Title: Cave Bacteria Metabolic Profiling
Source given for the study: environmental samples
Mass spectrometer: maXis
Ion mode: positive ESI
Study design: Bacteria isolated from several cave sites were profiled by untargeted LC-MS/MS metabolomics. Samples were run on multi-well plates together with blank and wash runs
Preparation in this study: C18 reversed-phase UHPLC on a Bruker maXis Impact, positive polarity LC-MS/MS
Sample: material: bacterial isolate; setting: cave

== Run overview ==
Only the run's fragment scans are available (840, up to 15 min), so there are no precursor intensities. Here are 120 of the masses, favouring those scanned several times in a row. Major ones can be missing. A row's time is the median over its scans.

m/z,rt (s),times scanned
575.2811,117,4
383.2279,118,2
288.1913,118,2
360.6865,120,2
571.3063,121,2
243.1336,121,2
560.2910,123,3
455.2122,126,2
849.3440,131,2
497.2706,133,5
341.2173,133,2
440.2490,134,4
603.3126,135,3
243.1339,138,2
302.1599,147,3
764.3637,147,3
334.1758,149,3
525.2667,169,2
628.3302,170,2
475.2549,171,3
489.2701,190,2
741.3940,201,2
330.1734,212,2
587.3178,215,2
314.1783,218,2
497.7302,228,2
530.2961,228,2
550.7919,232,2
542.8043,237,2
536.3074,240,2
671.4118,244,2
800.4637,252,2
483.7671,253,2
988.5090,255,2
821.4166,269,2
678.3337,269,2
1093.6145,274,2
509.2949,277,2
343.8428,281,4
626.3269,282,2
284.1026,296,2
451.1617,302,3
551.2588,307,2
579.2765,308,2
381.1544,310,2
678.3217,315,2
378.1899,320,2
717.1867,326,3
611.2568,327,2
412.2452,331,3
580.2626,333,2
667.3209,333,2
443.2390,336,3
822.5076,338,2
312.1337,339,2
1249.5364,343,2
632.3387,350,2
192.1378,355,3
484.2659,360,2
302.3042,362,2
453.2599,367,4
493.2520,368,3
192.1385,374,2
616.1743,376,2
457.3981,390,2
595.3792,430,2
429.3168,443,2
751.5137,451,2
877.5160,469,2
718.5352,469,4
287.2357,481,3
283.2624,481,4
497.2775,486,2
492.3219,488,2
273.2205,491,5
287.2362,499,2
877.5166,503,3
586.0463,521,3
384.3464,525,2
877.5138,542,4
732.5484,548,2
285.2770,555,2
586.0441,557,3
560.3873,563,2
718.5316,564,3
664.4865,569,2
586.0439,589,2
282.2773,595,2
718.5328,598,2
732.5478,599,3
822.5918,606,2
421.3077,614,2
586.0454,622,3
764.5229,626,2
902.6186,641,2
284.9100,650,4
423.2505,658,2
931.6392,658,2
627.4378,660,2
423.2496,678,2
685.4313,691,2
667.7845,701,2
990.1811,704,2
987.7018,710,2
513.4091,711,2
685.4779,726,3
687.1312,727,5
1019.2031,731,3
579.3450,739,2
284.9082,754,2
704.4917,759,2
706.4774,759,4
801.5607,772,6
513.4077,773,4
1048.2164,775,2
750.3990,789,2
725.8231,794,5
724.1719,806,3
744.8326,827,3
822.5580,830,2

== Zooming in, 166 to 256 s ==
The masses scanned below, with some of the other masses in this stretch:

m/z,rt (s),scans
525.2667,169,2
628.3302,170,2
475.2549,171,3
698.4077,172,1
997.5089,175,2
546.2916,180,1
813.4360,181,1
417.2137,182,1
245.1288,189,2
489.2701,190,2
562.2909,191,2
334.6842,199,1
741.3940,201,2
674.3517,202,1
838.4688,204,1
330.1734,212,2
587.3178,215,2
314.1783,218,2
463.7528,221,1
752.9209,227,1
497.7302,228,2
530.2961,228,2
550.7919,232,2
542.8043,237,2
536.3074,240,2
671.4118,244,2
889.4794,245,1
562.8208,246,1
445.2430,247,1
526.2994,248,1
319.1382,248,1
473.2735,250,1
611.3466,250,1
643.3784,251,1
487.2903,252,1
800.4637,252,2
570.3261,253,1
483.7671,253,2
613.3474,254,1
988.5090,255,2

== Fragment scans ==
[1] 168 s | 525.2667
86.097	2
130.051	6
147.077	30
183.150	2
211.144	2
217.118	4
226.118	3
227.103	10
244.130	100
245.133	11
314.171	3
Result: Likely formula C23H36N6O8 ([M+H]+, ion C23H37N6O8+).
Peak assignments: 130.051 C5H8NO3+ | 147.077 C5H11N2O3+ | 244.130 C10H18N3O4+
Ranked candidates for C23H36N6O8 [M+H]+: 0.06 CC(C)CC(NC(=O)CNC(=O)C1CCC(=O)N1)C(=O)N1CCCC1C(=O)NC(CCC(N)=O)C(=O)O (in silico) | 0.04 CCC(C)C(NC(=O)CNC(=O)C1CCC(=O)N1)C(=O)N1CCCC1C(=O)NC(CCC(N)=O)C(=O)O (in silico) | 0.90 something else

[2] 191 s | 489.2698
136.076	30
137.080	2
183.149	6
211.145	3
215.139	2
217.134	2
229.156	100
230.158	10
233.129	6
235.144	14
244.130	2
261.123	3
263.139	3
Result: Ion formula C25H37N4O6+; adduct and structure open.
Peak assignments: 136.076 C8H10NO+ | 183.149 C10H19N2O+ | 229.156 C11H21N2O3+ | 233.129 C13H17N2O2+ | 235.144 C13H19N2O2+

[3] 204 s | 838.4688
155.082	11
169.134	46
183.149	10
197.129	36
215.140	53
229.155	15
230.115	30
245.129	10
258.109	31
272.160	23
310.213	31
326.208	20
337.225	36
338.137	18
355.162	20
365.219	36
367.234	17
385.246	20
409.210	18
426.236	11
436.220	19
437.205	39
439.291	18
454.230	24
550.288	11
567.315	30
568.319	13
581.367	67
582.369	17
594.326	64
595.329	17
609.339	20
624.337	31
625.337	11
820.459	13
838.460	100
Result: Likely formula C38H63N9O12 ([M+H]+, ion C38H64N9O12+).
Peak assignments: 155.082 C7H11N2O2+ | 169.134 C9H17N2O+ | 183.149 C10H19N2O+ | 197.129 C10H17N2O2+ | 215.140 C10H19N2O3+ | 229.155 C11H21N2O3+ | 820.459 C38H62N9O11+ (H2O lost) | 838.460 precursor
Ranked candidates for C38H63N9O12 [M+H]+: 0.12 CC(C)CC(NC(=O)C(NC(=O)C1CCCN1C(=O)C(CCC(=O)O)NC(=O)C(N)CCC(N)=O)C(C)C)C(=O)NCC(=O)N1CCCC1C(=O)NC(C(=O)O)C(C)C | 0.88 something else

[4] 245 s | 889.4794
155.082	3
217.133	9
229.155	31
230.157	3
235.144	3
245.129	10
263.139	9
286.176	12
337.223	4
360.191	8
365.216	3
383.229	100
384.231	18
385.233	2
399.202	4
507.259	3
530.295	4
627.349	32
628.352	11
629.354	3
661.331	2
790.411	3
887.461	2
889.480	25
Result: [M+H]+ of C46H64N8O10; a weak lead is CCC(C)C(NC(=O)C1CCCN1C(=O)CNC(=O)C1CCCN1C(=O)C(Cc1ccccc1)NC(=O)C1CCCN1C(=O)C(Cc1ccc(O)cc1)NC(=O)C(N)C(C)C)C(=O)O or something close to it.
Peak assignments: 217.133 C13H17N2O+ | 889.480 precursor
Ranked candidates for C46H64N8O10 [M+H]+: 0.38 CCC(C)C(NC(=O)C1CCCN1C(=O)CNC(=O)C1CCCN1C(=O)C(Cc1ccccc1)NC(=O)C1CCCN1C(=O)C(Cc1ccc(O)cc1)NC(=O)C(N)C(C)C)C(=O)O | 0.62 something else

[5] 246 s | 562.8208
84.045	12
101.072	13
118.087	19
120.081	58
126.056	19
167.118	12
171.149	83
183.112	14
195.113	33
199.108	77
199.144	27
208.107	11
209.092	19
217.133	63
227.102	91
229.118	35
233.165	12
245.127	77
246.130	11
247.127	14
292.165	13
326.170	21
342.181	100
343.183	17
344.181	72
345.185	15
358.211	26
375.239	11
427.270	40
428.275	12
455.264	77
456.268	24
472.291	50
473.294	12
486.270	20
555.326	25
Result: Low-mass fragments fit 118.087 C5H12NO2+, 101.072 C4H9N2O+, 84.045 C4H6NO+. No formula scored well. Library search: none.

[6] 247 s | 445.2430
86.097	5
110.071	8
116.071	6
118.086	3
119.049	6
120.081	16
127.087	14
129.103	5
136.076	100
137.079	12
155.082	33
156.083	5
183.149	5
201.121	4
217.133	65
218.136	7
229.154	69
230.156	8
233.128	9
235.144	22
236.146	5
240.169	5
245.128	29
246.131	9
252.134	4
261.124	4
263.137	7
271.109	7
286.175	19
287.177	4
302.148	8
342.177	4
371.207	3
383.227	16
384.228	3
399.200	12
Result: Mass differences fit C2H6O to 399.200. Low-mass fragments fit 116.071 C5H10NO2+, 86.097 C5H12N+. Candidate ion formulas, none certain: C23H33N4O5+, score 0.09. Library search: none.

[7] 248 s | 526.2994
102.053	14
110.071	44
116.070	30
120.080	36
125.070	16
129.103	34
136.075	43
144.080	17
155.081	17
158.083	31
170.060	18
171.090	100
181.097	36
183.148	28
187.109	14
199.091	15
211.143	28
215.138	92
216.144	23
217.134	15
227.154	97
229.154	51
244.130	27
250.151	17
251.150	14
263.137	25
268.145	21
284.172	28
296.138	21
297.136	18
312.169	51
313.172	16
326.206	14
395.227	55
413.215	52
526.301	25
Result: Low-mass fragments fit 116.070 C5H10NO2+, 102.053 C4H8NO2+. No formula scored well. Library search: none.

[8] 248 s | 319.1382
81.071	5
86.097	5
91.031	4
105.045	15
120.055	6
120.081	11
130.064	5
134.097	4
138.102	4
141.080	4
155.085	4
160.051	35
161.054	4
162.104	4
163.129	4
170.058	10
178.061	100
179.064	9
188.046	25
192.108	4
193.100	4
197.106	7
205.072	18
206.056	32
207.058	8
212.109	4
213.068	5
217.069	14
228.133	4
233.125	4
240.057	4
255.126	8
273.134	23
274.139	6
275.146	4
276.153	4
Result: Likely formula C15H18N4O4 ([M+H]+, ion C15H19N4O4+). This scan alone may not settle the call.
Peak assignments: 81.071 C6H9+ | 86.097 C5H12N+ | 91.031 C5H3N2+ | 105.045 C6H5N2+ | 120.055 C6H6N3+ (C9H13NO4 lost) | 120.081 C8H10N+ (C7H9N3O4 lost) | 130.064 C9H8N+ (C6H11N3O4 lost) | 134.097 C9H12N+ (C6H7N3O4 lost) | 138.102 C7H12N3+ (C8H7NO4 lost) | 155.085 C12H11+ (C3H8N4O4 lost) | 160.051 C8H6N3O+ (C7H13NO3 lost) | 178.061 C8H8N3O2+ (C7H11NO2 lost) | 188.046 C9H6N3O2+ (C6H13NO2 lost) | 197.106 C13H13N2+ (C2H6N2O4 lost) | 205.072 C9H9N4O2+ (C6H10O2 lost) | 206.056 C9H8N3O3+ (C6H11NO lost) | 212.109 C14H14NO+ (CH5N3O3 lost) | 213.068 C12H9N2O2+ (C3H10N2O2 lost) | 255.126 C14H15N4O+ (CH2O2 + H2O lost) | 273.134 C14H17N4O2+ (CH2O2 lost)

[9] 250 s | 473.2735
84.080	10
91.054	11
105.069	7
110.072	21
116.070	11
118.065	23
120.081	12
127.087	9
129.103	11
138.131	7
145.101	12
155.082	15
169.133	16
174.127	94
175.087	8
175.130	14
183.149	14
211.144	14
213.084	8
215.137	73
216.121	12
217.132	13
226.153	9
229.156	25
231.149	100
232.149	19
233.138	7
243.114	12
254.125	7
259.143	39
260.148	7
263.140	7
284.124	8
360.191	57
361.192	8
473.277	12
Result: Low-mass fragments fit 116.070 C5H10NO2+, 84.080 C5H10N+. No formula scored well. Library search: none.

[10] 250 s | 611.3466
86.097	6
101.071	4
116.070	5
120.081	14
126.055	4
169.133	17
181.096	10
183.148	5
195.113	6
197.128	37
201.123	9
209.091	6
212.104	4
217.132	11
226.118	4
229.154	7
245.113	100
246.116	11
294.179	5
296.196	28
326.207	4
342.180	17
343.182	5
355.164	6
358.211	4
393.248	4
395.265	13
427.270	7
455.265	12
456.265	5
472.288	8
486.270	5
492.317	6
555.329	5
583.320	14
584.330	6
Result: Mass differences fit C2H4 to 583.320. Low-mass fragments fit 86.097 C5H12N+. No formula scored well. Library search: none.

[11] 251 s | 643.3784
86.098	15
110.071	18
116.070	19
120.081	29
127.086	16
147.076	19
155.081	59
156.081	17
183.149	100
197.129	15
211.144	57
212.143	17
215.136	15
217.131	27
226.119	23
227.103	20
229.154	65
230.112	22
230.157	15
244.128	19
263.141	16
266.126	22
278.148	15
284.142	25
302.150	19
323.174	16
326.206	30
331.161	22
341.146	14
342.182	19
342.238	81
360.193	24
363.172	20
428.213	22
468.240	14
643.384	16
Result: Likely formula C33H50N6O7 ([M+H]+, ion C33H51N6O7+). This scan alone may not settle the call.
Peak assignments: 86.098 C5H12N+ | 110.071 C5H8N3+ | 116.070 C5H10NO2+ | 120.081 C8H10N+ | 127.086 C6H11N2O+ | 147.076 C5H11N2O3+ | 155.081 C7H11N2O2+ | 156.081 C11H10N+ | 183.149 C10H19N2O+ | 197.129 C10H17N2O2+ | 211.144 C11H19N2O2+ | 212.143 C15H18N+ | 226.119 C10H16N3O3+ | 229.154 C11H21N2O3+ | 230.112 C9H16N3O4+ | 331.161 C13H23N4O6+ | 341.146 C14H21N4O6+ | 363.172 C22H23N2O3+ | 468.240 C27H34NO6+ (C6H17N5O lost) | 643.384 precursor

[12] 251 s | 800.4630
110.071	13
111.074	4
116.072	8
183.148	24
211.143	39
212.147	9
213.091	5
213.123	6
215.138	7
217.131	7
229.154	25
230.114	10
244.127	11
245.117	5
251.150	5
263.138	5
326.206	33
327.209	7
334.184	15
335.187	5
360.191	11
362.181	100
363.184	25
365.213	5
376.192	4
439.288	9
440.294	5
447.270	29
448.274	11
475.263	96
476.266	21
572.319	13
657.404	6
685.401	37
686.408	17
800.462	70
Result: Likely formula C40H61N7O10 ([M+H]+, ion C40H62N7O10+). This scan alone may not settle the call.
Peak assignments: 110.071 C5H8N3+ | 116.072 C5H10NO2+ | 183.148 C10H19N2O+ | 211.143 C11H19N2O2+ | 213.091 C14H13O2+ | 213.123 C10H17N2O3+ | 229.154 C11H21N2O3+ | 263.138 C14H19N2O3+ | 800.462 precursor

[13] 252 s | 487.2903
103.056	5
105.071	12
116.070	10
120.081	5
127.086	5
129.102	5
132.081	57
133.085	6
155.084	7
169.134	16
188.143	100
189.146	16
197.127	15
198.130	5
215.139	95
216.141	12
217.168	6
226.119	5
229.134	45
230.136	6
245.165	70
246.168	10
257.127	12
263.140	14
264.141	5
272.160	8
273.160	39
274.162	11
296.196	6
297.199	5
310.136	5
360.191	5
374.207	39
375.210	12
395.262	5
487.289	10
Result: Likely formula C26H38N4O5 ([M+H]+, ion C26H39N4O5+).
Peak assignments: 103.056 C8H7+ | 105.071 C8H9+ | 120.081 C8H10N+ | 127.086 C6H11N2O+ | 129.102 C6H13N2O+ | 132.081 C9H10N+ | 155.084 C12H11+ | 169.134 C9H17N2O+ | 188.143 C13H18N+ | 197.127 C10H17N2O2+ | 215.139 C10H19N2O3+ | 226.119 C10H16N3O3+ | 229.134 C14H17N2O+ | 245.165 C15H21N2O+ | 263.140 C14H19N2O3+ | 272.160 C12H22N3O4+ | 273.160 C16H21N2O2+ | 296.196 C15H26N3O3+ (C11H13NO2 lost) | 297.199 C19H25N2O+ (C7H14N2O4 lost) | 360.191 C19H26N3O4+ (C7H13NO lost) | 374.207 C20H28N3O4+ (C6H11NO lost) | 395.262 C20H35N4O4+ (C6H4O lost) | 487.289 precursor

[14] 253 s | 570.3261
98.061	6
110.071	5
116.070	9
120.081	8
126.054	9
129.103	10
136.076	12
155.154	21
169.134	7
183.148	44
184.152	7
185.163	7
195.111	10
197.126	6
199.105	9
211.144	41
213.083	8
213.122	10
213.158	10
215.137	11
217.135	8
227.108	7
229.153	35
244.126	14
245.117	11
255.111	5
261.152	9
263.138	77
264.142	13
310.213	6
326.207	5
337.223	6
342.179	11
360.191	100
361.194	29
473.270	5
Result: Likely formula C30H43N5O6 ([M+H]+, ion C30H44N5O6+). Class: Polypeptides.
Peak assignments: 98.061 C5H8NO+ | 110.071 C5H8N3+ | 116.070 C5H10NO2+ | 120.081 C8H10N+ | 129.103 C6H13N2O+ | 136.076 C8H10NO+ | 155.154 C9H19N2+ | 169.134 C9H17N2O+ | 183.148 C10H19N2O+ | 197.126 C5H17N4O4+ | 199.105 C4H15N4O5+ | 211.144 C11H19N2O2+ | 213.083 C4H13N4O6+ | 213.122 C10H17N2O3+ | 217.135 C13H17N2O+ | 227.108 C15H15O2+ | 229.153 C11H21N2O3+ | 244.126 C5H18N5O6+ | 245.117 C15H17O3+ | 310.213 C16H28N3O3+ | 337.223 C17H29N4O3+ | 473.270 C26H37N2O6+ (C4H7N3 lost)
Ranked candidates for C30H43N5O6 [M+H]+: 0.06 CC(C)CC(N)C(=O)N1CCCC1C(=O)N1CCCC1C(=O)N1CCCC1C(=O)NC(Cc1ccccc1)C(=O)O | 0.04 CCC(C)C(NC(=O)C1CCCN1)C(=O)N1CCCC1C(=O)NC(Cc1ccccc1)C(=O)N1CCCC1C(=O)O | 0.03 CC(C)CC(NC(=O)C1CCCN1)C(=O)N1CCCC1C(=O)NC(Cc1ccccc1)C(=O)N1CCCC1C(=O)O (in silico) | 0.87 something else

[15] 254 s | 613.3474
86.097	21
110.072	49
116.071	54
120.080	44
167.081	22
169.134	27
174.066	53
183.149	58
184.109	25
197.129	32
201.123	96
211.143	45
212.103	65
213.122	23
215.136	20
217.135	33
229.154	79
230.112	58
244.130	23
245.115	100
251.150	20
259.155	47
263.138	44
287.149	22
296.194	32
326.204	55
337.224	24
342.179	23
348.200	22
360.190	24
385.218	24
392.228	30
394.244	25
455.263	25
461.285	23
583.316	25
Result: Low-mass fragments fit 116.071 C5H10NO2+, 86.097 C5H12N+. No formula scored well. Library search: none.

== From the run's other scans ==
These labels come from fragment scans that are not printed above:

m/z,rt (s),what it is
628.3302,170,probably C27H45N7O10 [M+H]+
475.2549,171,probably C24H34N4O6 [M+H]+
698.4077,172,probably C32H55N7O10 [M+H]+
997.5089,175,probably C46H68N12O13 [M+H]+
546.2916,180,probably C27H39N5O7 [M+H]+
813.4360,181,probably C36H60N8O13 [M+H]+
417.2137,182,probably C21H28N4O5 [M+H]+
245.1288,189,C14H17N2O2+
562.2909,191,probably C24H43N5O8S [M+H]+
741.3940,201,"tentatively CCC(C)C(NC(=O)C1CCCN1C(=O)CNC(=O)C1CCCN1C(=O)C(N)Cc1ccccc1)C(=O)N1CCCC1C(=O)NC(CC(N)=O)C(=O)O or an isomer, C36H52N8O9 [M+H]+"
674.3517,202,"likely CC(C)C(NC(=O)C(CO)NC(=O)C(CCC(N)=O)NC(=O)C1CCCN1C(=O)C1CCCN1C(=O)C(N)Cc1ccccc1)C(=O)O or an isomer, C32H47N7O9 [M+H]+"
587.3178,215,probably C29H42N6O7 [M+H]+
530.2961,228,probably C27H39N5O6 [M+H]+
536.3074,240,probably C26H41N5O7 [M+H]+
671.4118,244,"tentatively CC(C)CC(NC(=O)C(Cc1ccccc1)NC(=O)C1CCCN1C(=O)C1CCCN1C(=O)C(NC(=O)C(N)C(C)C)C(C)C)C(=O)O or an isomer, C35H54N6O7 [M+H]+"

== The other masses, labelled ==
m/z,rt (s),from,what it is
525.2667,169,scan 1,probably C23H36N6O8 [M+H]+
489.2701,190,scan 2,C25H37N4O6+
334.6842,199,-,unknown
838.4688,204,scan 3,probably C38H63N9O12 [M+H]+
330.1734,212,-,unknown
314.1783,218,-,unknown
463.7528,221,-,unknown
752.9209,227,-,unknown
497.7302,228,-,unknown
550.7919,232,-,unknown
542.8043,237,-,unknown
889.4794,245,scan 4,"tentatively CCC(C)C(NC(=O)C1CCCN1C(=O)CNC(=O)C1CCCN1C(=O)C(Cc1ccccc1)NC(=O)C1CCCN1C(=O)C(Cc1ccc(O)cc1)NC(=O)C(N)C(C)C)C(=O)O or an isomer, C46H64N8O10 [M+H]+"
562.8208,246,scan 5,unknown
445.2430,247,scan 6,unknown
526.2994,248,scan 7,unknown
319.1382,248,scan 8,probably C15H18N4O4 [M+H]+
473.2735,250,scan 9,unknown
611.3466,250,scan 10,unknown
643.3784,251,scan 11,probably C33H50N6O7 [M+H]+
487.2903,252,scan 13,probably C26H38N4O5 [M+H]+
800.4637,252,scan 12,probably C40H61N7O10 [M+H]+
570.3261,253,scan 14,probably C30H43N5O6 [M+H]+
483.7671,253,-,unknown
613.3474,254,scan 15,unknown
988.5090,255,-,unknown